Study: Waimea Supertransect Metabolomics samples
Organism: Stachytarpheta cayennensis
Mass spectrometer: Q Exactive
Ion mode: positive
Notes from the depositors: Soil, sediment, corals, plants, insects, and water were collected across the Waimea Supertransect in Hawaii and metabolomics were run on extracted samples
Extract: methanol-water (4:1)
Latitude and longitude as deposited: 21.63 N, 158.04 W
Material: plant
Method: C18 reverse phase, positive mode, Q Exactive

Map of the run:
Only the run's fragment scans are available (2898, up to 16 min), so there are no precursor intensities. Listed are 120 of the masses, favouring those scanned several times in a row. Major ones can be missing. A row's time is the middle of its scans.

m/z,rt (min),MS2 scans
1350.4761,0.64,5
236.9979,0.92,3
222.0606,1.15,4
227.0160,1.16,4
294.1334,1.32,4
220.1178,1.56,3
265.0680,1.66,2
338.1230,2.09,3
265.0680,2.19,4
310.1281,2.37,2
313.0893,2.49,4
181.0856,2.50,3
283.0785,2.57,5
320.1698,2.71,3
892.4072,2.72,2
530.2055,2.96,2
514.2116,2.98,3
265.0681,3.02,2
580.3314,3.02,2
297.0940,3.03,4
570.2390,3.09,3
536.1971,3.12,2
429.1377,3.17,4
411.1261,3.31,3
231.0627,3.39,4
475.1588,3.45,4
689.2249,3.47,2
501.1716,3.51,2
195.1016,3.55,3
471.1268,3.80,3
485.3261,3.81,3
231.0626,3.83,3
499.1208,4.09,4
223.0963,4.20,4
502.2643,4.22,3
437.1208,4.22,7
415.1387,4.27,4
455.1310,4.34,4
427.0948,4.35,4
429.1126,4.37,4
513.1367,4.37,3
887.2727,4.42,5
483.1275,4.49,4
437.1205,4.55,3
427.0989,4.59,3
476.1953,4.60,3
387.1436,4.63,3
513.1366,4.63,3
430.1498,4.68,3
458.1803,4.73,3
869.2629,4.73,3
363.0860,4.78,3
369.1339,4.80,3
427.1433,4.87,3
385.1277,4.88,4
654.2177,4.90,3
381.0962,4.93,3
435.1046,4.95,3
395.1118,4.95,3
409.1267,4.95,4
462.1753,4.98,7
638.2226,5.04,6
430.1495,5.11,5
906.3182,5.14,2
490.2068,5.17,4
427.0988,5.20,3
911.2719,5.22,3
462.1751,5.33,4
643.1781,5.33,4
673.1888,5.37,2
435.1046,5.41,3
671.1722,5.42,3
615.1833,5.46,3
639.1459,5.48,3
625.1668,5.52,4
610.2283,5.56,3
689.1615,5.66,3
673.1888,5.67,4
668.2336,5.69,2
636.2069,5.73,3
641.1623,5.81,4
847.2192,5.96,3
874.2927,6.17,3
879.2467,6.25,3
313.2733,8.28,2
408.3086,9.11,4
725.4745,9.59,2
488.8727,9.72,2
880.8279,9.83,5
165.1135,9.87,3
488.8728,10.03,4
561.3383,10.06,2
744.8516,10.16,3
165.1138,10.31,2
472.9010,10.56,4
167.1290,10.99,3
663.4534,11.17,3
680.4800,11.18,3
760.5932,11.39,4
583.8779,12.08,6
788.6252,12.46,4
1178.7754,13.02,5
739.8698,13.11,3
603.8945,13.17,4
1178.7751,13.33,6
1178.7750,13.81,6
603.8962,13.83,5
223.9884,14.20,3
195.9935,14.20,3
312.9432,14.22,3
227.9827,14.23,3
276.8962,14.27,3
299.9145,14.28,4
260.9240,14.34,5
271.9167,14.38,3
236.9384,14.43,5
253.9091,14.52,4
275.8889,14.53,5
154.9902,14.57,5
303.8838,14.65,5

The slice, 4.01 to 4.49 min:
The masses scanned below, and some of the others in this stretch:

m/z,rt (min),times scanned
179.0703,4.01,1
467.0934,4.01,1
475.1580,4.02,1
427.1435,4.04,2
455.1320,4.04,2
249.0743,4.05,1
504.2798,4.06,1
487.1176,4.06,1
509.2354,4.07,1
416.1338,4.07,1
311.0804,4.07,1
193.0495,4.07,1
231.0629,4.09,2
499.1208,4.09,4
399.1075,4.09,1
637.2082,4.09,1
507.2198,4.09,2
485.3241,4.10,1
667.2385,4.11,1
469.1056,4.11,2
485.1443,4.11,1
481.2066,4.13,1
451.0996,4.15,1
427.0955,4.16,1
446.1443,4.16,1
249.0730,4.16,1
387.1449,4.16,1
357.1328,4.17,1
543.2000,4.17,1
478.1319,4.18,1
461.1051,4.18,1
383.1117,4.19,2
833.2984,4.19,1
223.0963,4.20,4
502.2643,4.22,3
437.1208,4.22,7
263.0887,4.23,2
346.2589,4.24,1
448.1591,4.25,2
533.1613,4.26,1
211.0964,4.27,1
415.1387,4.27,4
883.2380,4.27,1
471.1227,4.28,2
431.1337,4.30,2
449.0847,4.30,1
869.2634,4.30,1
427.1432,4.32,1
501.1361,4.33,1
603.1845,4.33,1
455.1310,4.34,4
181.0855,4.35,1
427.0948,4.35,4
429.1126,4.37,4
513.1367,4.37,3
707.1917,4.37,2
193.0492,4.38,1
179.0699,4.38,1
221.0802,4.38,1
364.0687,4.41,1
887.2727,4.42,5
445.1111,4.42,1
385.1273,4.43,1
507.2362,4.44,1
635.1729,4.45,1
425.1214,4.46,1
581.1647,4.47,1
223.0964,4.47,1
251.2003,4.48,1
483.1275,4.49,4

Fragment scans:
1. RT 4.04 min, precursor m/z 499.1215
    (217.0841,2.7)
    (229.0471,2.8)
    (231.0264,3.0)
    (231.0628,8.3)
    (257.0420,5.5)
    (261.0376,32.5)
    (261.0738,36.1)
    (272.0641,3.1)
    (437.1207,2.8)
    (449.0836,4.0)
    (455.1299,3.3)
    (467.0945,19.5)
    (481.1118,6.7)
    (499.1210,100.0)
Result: Tentative composition C23H24NaO11+.
Peaks: 499.1210: precursor; 481.1118: C23H22NaO10+ (loss of H2O); 437.1207: C22H22NaO8+ (loss of CH2O3); 261.0738: C12H14NaO5+; 261.0376: C11H10NaO6+; 257.0420: C12H10NaO5+; 231.0628: C11H12NaO4+; 231.0264: C10H8NaO5+; 229.0471: C11H10NaO4+; 217.0841: C11H14NaO3+

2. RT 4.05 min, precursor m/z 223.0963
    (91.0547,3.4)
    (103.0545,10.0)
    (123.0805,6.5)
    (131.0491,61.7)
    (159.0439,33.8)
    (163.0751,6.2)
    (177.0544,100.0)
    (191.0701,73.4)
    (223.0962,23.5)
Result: Ion C12H15O4+, likely [M+H]+ of C12H14O4; structure open.
Peaks: 223.0962: precursor; 191.0701: C11H11O3+ (loss of CH4O); 177.0544: C10H9O3+ (loss of C2H6O); 163.0751: C10H11O2+ (loss of C2H4O2); 159.0439: C10H7O2+; 131.0491: C9H7O+ (loss of C3H8O3); 123.0805: C8H11O+; 103.0545: C8H7+
Candidates for C12H14O4 [M+H]+, with the chance of each: dimethyl 2-benzylpropanedioate, COC(=O)C(Cc1ccccc1)C(=O)OC, p=0.06; dimethyl 3,3a,6,6a-tetrahydropentalene-1,4-dicarboxylate, COC(=O)C1=CCC2C(C(=O)OC)=CCC12, p=0.04; something else, p=0.90

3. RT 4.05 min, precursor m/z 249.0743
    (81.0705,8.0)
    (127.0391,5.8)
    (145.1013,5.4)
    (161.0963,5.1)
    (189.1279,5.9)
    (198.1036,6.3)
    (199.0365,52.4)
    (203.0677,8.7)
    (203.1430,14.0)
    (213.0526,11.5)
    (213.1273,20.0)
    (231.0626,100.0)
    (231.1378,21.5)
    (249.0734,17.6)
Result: [M+Na]+ of C11H14O5; best candidate, uncertain: Genipin, COC(=O)C1=COC(O)C2C(CO)=CCC12.
Peaks: 249.0734: precursor; 231.0626: C11H12NaO4+ (loss of H2O); 203.0677: C10H12NaO3+ (loss of CH2O2); 127.0391: C6H7O3+; 81.0705: C6H9+
Candidates for C11H14O5 [M+Na]+, with the chance of each: Genipin, COC(=O)C1=COC(O)C2C(CO)=CCC12, p=0.57; COC(=O)C1=C2CCC(C)=C2C(O)OC1O, p=0.05; something else, p=0.38

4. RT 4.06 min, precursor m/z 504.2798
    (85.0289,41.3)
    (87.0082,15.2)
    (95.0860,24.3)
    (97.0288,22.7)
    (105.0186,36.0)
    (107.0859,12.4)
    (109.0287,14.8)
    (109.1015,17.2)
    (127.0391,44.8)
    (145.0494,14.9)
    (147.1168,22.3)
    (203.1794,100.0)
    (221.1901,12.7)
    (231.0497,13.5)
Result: Ion C24H42NO10+, likely [M+NH4]+ of C24H38O10; structure open. Class: Prenol lipids.
Peaks: 231.0497: C9H11O7+; 221.1901: C15H25O+; 203.1794: C15H23+; 147.1168: C11H15+; 145.0494: C6H9O4+; 127.0391: C6H7O3+; 109.1015: C8H13+; 109.0287: C6H5O2+; 107.0859: C8H11+; 105.0186: C3H5O4+; 97.0288: C5H5O2+; 95.0860: C7H11+; 87.0082: C3H3O3+; 85.0289: C4H5O2+

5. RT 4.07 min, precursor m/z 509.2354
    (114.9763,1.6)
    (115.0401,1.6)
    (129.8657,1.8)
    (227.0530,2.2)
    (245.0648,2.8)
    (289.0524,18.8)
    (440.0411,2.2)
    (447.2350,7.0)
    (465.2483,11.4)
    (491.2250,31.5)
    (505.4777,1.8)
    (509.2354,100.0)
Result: Appears at about the same time as scan 4, and the two masses fit one molecule, C24H38O10, as [M+NH4]+ there and [M+Na]+ here. That would make the ion C24H38NaO10+.
Peaks: 509.2354: precursor; 491.2250: C24H36NaO9+ (loss of H2O); 465.2483: C23H38NaO8+ (loss of CO2); 227.0530: C8H12NaO6+; 115.0401: C5H7O3+

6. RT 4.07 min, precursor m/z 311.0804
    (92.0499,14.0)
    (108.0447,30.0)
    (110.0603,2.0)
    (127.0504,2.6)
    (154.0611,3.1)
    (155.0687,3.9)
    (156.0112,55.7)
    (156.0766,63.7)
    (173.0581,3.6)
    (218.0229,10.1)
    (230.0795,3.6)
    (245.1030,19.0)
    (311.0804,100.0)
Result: Level 2: Sulfadimethoxine | C12H14N4O4S | [M+H]+ | COc1cc(NS(=O)(=O)c2ccc(N)cc2)nc(OC)n1 Stereochemistry is not determined. (Benzenoids / Benzene and substituted derivatives).
Peaks: 311.0804: precursor; 245.1030: C12H13N4O2+ (loss of H2O2S); 218.0229: C6H8N3O4S+ (*S(=O)(=O)Nc1cc(OC)nc(OC)n1); 156.0766: C6H10N3O2+ (*Nc1cc(OC)nc(OC)n1); 156.0112: C6H6NO2S+ (*S(=O)(=O)c1ccc(N)cc1); 154.0611: C6H8N3O2+ (*Nc1cc(OC)nc(OC)n1); 127.0504: C5H7N2O2+; 110.0603: C6H8NO+; 108.0447: C6H6NO+; 92.0499: C6H6N+ (*c1ccc(N)cc1)

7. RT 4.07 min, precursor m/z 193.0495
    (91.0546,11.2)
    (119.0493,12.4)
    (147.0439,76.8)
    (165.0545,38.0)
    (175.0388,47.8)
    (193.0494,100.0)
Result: Ion formula C10H9O4+; adduct and structure open.
Peaks: 193.0494: precursor; 175.0388: C10H7O3+ (loss of H2O); 165.0545: C9H9O3+ (loss of CO); 147.0439: C9H7O2+ (loss of CH2O2); 119.0493: C8H7O+ (loss of C2H2O3); 91.0546: C7H7+

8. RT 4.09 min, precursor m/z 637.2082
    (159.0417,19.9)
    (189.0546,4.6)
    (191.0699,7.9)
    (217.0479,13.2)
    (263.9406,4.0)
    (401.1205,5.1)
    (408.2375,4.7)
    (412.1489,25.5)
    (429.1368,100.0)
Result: Tentative composition C28H38NaO15+. Another ion of the same compound would help confirm this.
Peaks: 429.1368: C17H26NaO11+; 401.1205: C19H22NaO8+; 217.0479: C10H10NaO4+; 191.0699: C11H11O3+; 189.0546: C11H9O3+; 159.0417: C8H8NaO2+

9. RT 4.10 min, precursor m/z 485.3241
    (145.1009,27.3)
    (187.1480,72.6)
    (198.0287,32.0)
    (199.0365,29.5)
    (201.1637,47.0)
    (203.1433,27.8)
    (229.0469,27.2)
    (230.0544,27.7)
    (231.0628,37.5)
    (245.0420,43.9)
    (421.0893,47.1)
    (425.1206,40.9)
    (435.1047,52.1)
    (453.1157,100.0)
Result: Tentative composition C30H45O5+. A better scan would help confirm this.

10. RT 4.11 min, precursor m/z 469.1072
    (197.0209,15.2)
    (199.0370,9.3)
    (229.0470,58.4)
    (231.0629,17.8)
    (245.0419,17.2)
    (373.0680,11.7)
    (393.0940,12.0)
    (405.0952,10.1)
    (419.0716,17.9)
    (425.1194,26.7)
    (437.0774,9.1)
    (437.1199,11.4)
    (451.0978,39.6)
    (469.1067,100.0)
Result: Mass differences fit H2O to 451.0978, CO2 to 425.1194. Ranked ion formulas (unconfirmed): C18H26N2NaO7S2+, score 0.75. The first would be C18H26N2O7S2 as [M+Na]+. Under C18H26N2NaO7S2+: peaks explained: 451.0978 C18H24N2NaO6S2+, 425.1194 C17H26N2NaO5S2+, 393.0940 C18H21N2O4S2+, 373.0680 C18H17N2O3S2+. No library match.

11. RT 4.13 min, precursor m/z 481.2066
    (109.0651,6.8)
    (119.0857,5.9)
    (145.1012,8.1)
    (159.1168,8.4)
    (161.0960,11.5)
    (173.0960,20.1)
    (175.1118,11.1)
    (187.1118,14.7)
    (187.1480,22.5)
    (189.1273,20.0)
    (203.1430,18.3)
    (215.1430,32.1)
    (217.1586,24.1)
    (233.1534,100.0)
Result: Ion formula C24H33O10+; adduct and structure open. Class: Prenol lipids.
Peaks: 233.1534: C15H21O2+; 217.1586: C15H21O+; 215.1430: C15H19O+; 203.1430: C14H19O+; 189.1273: C13H17O+; 187.1480: C14H19+; 187.1118: C13H15O+; 175.1118: C12H15O+; 173.0960: C12H13O+; 161.0960: C11H13O+; 159.1168: C12H15+; 145.1012: C11H13+; 119.0857: C9H11+; 109.0651: C7H9O+

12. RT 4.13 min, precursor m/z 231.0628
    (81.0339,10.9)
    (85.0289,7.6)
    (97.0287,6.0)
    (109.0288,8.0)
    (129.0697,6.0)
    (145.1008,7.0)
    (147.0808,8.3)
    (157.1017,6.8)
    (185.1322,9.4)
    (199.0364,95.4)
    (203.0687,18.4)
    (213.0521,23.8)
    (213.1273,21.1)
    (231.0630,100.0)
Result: Ion C11H12NaO4+, likely [M+Na]+ of C11H12O4; structure open. A better scan would help confirm this.
Peaks: 231.0630: precursor; 213.0521: C11H10NaO3+ (loss of H2O); 203.0687: C10H12NaO3+ (loss of CO); 199.0364: C10H8NaO3+ (loss of CH4O); 147.0808: C10H11O+ (loss of CHNaO3); 129.0697: C10H9+; 109.0288: C6H5O2+; 97.0287: C5H5O2+; 85.0289: C4H5O2+; 81.0339: C5H5O+

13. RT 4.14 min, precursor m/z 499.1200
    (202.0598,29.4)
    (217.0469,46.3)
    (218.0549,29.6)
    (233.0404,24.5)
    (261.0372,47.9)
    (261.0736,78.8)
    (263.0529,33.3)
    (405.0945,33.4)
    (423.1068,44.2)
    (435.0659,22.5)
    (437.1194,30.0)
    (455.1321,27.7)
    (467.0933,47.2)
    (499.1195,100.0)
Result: Tentative composition C23H24NaO11+.
Peaks: 499.1195: precursor; 455.1321: C22H24NaO9+ (loss of CO2); 423.1068: C21H20NaO8+ (loss of C2H4O3); 405.0945: C21H18NaO7+ (loss of C2H6O4); 263.0529: C11H12NaO6+; 261.0736: C12H14NaO5+; 261.0372: C11H10NaO6+; 218.0549: C10H11NaO4+•; 217.0469: C10H10NaO4+; 202.0598: C10H11NaO3+•

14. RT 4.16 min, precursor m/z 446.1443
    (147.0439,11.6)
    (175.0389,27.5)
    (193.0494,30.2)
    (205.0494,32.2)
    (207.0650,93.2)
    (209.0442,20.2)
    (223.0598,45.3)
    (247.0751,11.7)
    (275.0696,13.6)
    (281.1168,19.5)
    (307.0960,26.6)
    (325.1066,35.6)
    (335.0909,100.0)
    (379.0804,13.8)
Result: Ion C22H24NO9+, likely [M+NH4]+ of C22H20O9; structure open.
Peaks: 247.0751: C17H11O2+; 223.0598: C11H11O5+; 209.0442: C10H9O5+; 207.0650: C11H11O4+; 205.0494: C11H9O4+; 193.0494: C10H9O4+; 175.0389: C10H7O3+; 147.0439: C9H7O2+

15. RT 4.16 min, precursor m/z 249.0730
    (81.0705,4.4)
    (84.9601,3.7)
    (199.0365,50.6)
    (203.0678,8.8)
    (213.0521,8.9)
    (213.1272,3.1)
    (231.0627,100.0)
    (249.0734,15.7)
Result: [M+Na]+ of C11H14O5; best candidate, uncertain: Genipin, COC(=O)C1=COC(O)C2C(CO)=CCC12. Class: Prenol lipids.
Peaks: 249.0734: precursor; 231.0627: C11H12NaO4+ (loss of H2O); 203.0678: C10H12NaO3+ (loss of CH2O2); 81.0705: C6H9+
Candidates for C11H14O5 [M+Na]+, with the chance of each: Genipin, COC(=O)C1=COC(O)C2C(CO)=CCC12, p=0.58; COC(=O)C1=C2CCC(C)=C2C(O)OC1O, p=0.07; something else, p=0.35

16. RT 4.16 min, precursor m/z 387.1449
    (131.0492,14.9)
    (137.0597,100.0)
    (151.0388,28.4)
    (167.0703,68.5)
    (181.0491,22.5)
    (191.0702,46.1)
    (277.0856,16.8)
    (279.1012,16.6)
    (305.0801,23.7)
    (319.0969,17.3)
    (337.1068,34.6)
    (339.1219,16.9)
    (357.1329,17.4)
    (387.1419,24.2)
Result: Ion formula C21H23O7+; adduct and structure open.
Peaks: 387.1419: precursor; 319.0969: C20H15O4+; 277.0856: C18H13O3+; 191.0702: C11H11O3+; 181.0491: C9H9O4+; 167.0703: C9H11O3+; 151.0388: C8H7O3+; 137.0597: C8H9O2+; 131.0492: C9H7O+

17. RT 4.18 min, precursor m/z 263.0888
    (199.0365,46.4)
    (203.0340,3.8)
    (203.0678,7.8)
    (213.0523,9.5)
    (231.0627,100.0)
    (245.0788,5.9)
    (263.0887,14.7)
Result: Ion formula C12H16NaO5+; adduct and structure open. Another ion of the same compound would help confirm this.
Peaks: 263.0887: precursor; 245.0788: C12H14NaO4+ (loss of H2O); 231.0627: C11H12NaO4+ (loss of CH4O); 203.0678: C10H12NaO3+ (loss of C2H4O2)

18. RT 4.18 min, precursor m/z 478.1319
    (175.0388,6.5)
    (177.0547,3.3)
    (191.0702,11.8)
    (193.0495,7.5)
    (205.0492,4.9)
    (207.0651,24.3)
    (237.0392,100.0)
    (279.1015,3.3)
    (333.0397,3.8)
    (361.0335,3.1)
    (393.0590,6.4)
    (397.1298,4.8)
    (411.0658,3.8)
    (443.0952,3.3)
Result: Ion C22H24NO11+, likely [M+NH4]+ of C22H20O11; structure open.
Peaks: 237.0392: C11H9O6+; 207.0651: C11H11O4+; 205.0492: C11H9O4+; 193.0495: C10H9O4+; 191.0702: C11H11O3+; 175.0388: C10H7O3+

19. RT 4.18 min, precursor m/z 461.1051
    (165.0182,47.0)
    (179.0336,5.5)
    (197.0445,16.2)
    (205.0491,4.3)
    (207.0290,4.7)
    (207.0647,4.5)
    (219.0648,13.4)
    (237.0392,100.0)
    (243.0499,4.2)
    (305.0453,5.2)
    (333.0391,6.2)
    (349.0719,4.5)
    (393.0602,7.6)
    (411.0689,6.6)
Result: Level 4: C15H16F3N8O4P | [M+H]+.

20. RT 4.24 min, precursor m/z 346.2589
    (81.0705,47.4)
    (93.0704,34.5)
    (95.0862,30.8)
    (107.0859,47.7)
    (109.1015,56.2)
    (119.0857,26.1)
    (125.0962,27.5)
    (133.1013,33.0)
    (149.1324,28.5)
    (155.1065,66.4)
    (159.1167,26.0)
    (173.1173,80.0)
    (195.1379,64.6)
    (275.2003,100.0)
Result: Ion C18H36NO5+, likely [M+NH4]+ of C18H32O5; structure open. Class: Fatty Acyls.
Peaks: 275.2003: C18H27O2+; 173.1173: C9H17O3+; 159.1167: C12H15+; 155.1065: C9H15O2+; 149.1324: C11H17+; 133.1013: C10H13+; 125.0962: C8H13O+; 119.0857: C9H11+; 109.1015: C8H13+; 107.0859: C8H11+; 95.0862: C7H11+; 93.0704: C7H9+; 81.0705: C6H9+

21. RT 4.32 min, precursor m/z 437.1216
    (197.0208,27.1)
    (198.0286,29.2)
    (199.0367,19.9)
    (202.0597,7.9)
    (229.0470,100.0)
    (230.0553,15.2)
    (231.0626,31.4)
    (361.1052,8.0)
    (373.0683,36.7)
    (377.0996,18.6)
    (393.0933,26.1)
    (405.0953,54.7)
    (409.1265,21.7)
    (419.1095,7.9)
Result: Ion C22H22NaO8+, likely [M+Na]+ of C22H22O8; structure open.
Peaks: 409.1265: C21H22NaO7+ (loss of CO); 405.0953: C21H18NaO7+ (loss of CH4O); 377.0996: C20H18NaO6+ (loss of C2H4O2); 361.1052: C20H18NaO5+ (loss of C2H4O3); 231.0626: C11H12NaO4+; 230.0553: C11H11NaO4+•; 229.0470: C11H10NaO4+; 199.0367: C10H8NaO3+; 198.0286: C10H7NaO3+•; 197.0208: C10H6NaO3+

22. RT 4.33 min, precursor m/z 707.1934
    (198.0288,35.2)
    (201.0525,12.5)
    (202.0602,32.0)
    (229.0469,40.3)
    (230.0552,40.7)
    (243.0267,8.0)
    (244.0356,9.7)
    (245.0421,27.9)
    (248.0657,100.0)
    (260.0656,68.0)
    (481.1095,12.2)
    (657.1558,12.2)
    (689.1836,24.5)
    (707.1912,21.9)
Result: Formula C29H34ClF3N4O11 ([M+H]+), rings plus double bonds: 13. No structure assigned.
Peaks: 707.1912: precursor; 689.1836: C29H33ClF3N4O10+ (loss of H2O); 657.1558: C28H30ClF2N3O11+•

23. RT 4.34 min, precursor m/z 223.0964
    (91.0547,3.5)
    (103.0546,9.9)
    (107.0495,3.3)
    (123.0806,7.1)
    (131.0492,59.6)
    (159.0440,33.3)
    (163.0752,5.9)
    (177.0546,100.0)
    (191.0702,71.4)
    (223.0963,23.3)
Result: Ion C12H15O4+, likely [M+H]+ of C12H14O4; structure open.
Peaks: 223.0963: precursor; 191.0702: C11H11O3+ (loss of CH4O); 177.0546: C10H9O3+ (loss of C2H6O); 163.0752: C10H11O2+ (loss of C2H4O2); 159.0440: C10H7O2+; 131.0492: C9H7O+ (loss of C3H8O3); 123.0806: C8H11O+; 103.0546: C8H7+
Candidates for C12H14O4 [M+H]+, with the chance of each: dimethyl 2-benzylpropanedioate, COC(=O)C(Cc1ccccc1)C(=O)OC, p=0.06; dimethyl 3,3a,6,6a-tetrahydropentalene-1,4-dicarboxylate, COC(=O)C1=CCC2C(C(=O)OC)=CCC12, p=0.04; something else, p=0.90

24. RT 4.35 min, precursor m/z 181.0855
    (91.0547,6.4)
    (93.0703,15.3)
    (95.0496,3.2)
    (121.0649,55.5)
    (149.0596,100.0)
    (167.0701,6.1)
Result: Ion formula C10H13O3+; adduct and structure open.
Peaks: 167.0701: C9H11O3+ (loss of CH2); 149.0596: C9H9O2+ (loss of CH4O); 121.0649: C8H9O+ (loss of C2H4O2); 93.0703: C7H9+ (loss of C3H4O3); 91.0547: C7H7+ (loss of C3H6O3)

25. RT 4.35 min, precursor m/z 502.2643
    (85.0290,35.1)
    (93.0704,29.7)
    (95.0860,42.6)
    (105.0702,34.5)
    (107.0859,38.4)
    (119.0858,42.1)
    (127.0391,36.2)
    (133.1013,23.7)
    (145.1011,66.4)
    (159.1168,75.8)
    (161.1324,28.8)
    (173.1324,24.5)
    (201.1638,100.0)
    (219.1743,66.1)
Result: Ion C24H40NO10+, likely [M+NH4]+ of C24H36O10; structure open. Class: Prenol lipids.
Peaks: 219.1743: C15H23O+; 201.1638: C15H21+; 173.1324: C13H17+; 161.1324: C12H17+; 159.1168: C12H15+; 145.1011: C11H13+; 133.1013: C10H13+; 127.0391: C6H7O3+; 119.0858: C9H11+; 107.0859: C8H11+; 105.0702: C8H9+; 95.0860: C7H11+; 93.0704: C7H9+; 85.0290: C4H5O2+

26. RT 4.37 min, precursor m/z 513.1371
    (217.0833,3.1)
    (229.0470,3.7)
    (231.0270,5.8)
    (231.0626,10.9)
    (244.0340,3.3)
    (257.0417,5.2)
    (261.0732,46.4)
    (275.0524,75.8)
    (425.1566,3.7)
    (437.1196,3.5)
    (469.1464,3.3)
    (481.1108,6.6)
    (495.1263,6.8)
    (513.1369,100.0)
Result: Ion C24H26NaO11+, likely [M+Na]+ of C24H26O11; structure open.
Peaks: 513.1369: precursor; 495.1263: C24H24NaO10+ (loss of H2O); 481.1108: C23H22NaO10+ (loss of CH4O); 275.0524: C12H12NaO6+; 261.0732: C12H14NaO5+; 257.0417: C12H10NaO5+; 231.0626: C11H12NaO4+; 231.0270: C10H8NaO5+; 229.0470: C11H10NaO4+; 217.0833: C11H14NaO3+

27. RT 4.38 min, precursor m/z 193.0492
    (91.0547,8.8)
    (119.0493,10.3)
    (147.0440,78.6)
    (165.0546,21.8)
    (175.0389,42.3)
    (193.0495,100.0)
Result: Ion formula C10H9O4+; adduct and structure open.
Peaks: 193.0495: precursor; 175.0389: C10H7O3+ (loss of H2O); 165.0546: C9H9O3+ (loss of CO); 147.0440: C9H7O2+ (loss of CH2O2); 119.0493: C8H7O+ (loss of C2H2O3); 91.0547: C7H7+

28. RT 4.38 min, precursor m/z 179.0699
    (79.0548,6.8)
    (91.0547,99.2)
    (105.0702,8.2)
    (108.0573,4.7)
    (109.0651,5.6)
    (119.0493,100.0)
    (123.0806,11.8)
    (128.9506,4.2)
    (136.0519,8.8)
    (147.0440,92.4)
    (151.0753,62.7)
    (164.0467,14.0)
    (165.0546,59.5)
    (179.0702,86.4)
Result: Ion formula C10H11O3+; adduct and structure open.
Peaks: 179.0702: precursor; 165.0546: C9H9O3+ (loss of CH2); 164.0467: C9H8O3+•; 151.0753: C9H11O2+ (loss of CO); 147.0440: C9H7O2+ (loss of CH4O); 123.0806: C8H11O+ (loss of C2O2); 119.0493: C8H7O+ (loss of C2H4O2); 109.0651: C7H9O+ (loss of C3H2O2); 105.0702: C8H9+ (loss of C2H2O3); 91.0547: C7H7+ (loss of C3H4O3); 79.0548: C6H7+

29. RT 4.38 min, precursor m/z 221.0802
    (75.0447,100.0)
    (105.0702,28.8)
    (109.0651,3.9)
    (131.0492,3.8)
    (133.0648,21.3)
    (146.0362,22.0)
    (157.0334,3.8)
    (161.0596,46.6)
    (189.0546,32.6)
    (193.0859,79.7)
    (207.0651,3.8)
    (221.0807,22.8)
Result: Ion formula C12H13O4+; adduct and structure open.
Peaks: 221.0807: precursor; 193.0859: C11H13O3+ (loss of CO); 189.0546: C11H9O3+ (loss of CH4O); 161.0596: C10H9O2+ (loss of C2H4O2); 146.0362: C9H6O2+•; 133.0648: C9H9O+ (loss of C3H4O3); 105.0702: C8H9+; 75.0447: C3H7O2+

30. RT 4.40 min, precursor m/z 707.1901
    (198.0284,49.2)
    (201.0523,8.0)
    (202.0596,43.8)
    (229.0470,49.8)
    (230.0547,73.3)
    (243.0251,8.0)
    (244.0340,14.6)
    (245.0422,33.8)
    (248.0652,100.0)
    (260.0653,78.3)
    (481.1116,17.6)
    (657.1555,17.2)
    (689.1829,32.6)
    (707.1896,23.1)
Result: Ion C29H34F3N2O15+; neutral C29H33F3N2O15, RDBE 13; structure open.
Peaks: 707.1896: precursor; 689.1829: C29H32F3N2O14+ (loss of H2O); 657.1555: C28H28F3N2O13+

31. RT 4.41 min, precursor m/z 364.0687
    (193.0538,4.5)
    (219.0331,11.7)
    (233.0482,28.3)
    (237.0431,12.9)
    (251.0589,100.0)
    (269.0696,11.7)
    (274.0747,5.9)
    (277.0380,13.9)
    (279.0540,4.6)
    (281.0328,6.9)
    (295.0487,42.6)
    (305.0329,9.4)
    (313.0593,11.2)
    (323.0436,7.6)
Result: Ranked ion formulas (unconfirmed): C13H18NO9S+, score 0.57; C20H11N3NaO3+, score 0.08. Under C13H18NO9S+: fragments: 323.0436 C11H15O9S+, 305.0329 C11H13O8S+, 295.0487 C10H15O8S+, 281.0328 C9H13O8S+, 279.0540 C10H15O7S+, 277.0380 C10H13O7S+, 274.0747 C11H16NO5S+, 251.0589 C9H15O6S+, 237.0431 C8H13O6S+, 233.0482 C9H13O5S+, 219.0331 C8H11O5S+, 193.0538 C7H13O4S+. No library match.

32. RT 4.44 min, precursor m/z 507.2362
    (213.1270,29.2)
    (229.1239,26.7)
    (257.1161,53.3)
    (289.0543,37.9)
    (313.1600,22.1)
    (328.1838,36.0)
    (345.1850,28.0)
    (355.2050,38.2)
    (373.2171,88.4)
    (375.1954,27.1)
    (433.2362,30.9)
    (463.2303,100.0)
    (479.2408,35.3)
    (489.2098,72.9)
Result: Mass differences fit C2H2O3 to 433.2362, C5H8O4 to 375.1954, C6H10O5 to 345.1850. No formula scored well. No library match.

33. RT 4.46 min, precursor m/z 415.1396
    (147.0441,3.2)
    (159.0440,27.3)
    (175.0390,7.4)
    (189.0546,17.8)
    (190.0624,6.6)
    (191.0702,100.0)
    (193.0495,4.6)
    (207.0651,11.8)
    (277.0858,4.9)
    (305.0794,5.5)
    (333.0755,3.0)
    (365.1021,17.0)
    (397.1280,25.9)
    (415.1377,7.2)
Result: Appears at about the same time as scan 21, and together they fit one molecule, C22H22O8, as [M+Na]+ there and [M+H]+ here. The ion is then C22H23O8+.
Peaks: 415.1377: precursor; 397.1280: C22H21O7+ (loss of H2O); 365.1021: C21H17O6+; 277.0858: C18H13O3+; 207.0651: C11H11O4+; 193.0495: C10H9O4+; 191.0702: C11H11O3+; 189.0546: C11H9O3+; 175.0390: C10H7O3+; 159.0440: C10H7O2+

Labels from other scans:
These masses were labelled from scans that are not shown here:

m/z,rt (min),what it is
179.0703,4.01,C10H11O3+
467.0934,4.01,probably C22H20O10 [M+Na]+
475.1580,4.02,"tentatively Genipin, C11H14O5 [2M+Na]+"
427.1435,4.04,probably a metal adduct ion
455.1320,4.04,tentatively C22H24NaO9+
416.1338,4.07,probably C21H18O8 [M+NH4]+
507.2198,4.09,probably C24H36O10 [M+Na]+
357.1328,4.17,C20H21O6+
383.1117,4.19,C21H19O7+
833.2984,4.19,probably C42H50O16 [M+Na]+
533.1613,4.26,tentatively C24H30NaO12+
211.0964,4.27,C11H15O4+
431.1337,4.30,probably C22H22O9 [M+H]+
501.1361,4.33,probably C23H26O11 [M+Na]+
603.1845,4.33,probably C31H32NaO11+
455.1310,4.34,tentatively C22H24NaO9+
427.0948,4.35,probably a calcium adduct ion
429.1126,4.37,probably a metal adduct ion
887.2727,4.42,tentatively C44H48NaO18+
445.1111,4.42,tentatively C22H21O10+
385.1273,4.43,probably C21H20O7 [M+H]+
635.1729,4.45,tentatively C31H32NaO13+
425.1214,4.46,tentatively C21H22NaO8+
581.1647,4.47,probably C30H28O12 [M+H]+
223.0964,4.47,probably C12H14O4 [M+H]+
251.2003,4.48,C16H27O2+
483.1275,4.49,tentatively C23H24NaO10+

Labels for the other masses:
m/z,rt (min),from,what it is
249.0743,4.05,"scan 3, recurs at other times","tentatively Genipin, C11H14O5 [M+Na]+ (perhaps background, or a peak's tail)"
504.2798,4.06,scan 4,probably C24H38O10 [M+NH4]+
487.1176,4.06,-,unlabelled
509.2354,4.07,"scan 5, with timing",probably [M+Na]+ of the molecule that gives 504.2798 (C24H38O10)
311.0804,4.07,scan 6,"putatively Sulfadimethoxine, C12H14N4O4S [M+H]+, often an added standard"
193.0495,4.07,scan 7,C10H9O4+
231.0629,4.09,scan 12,probably C11H12O4 [M+Na]+
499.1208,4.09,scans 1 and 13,tentatively C23H24NaO11+
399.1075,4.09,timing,probably [M+H]+ of the molecule that gives 416.1338 (C21H18O8)
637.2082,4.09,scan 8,tentatively C28H38NaO15+
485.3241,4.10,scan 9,tentatively C30H45O5+
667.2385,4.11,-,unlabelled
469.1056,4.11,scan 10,unlabelled
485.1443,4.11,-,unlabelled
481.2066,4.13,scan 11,C24H33O10+
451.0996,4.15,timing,probably [M+Na]+ of the molecule that gives 446.1443 (C22H20O9)
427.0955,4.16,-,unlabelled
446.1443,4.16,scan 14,probably C22H20O9 [M+NH4]+
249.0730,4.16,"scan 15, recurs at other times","tentatively Genipin, C11H14O5 [M+Na]+ (perhaps background, or a peak's tail)"
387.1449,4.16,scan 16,C21H23O7+
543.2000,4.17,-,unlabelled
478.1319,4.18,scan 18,probably C22H20O11 [M+NH4]+
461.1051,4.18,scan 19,probably C15H16F3N8O4P [M+H]+
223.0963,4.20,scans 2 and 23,probably C12H14O4 [M+H]+
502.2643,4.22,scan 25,probably C24H36O10 [M+NH4]+
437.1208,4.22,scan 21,probably C22H22O8 [M+Na]+
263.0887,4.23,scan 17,probably C12H16NaO5+
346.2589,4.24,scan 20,probably C18H32O5 [M+NH4]+
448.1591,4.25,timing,probably [M+NH4]+ of the molecule that gives 431.1337 (C22H22O9)
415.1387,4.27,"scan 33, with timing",probably [M+H]+ of the molecule that gives 437.1208 (C22H22O8)
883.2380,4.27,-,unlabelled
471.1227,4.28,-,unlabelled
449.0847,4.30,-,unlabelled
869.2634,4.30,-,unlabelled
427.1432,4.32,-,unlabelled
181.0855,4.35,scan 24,C10H13O3+
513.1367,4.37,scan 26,probably C24H26O11 [M+Na]+
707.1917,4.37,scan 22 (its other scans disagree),probably C29H34ClF3N4O11 [M+H]+
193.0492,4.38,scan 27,C10H9O4+
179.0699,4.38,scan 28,C10H11O3+
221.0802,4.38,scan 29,C12H13O4+
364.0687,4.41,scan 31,unlabelled
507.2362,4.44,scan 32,unlabelled

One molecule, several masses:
- At 4.06 min, 2 masses probably come from one molecule, C24H38O10: 504.2798 [M+NH4]+ and 509.2354 [M+Na]+.
- At 4.07 min, 2 masses probably come from one molecule, C21H18O8: 416.1338 [M+NH4]+ and 399.1075 [M+H]+.
- At 4.16 min, 2 masses probably come from one molecule, C22H20O9: 446.1443 [M+NH4]+ and 451.0996 [M+Na]+.
- At 4.22 min, 2 masses probably come from one molecule, C22H22O8: 437.1208 [M+Na]+ and 415.1387 [M+H]+.
- At 4.30 min, 2 masses probably come from one molecule, C22H22O9: 431.1337 [M+H]+ and 448.1591 [M+NH4]+.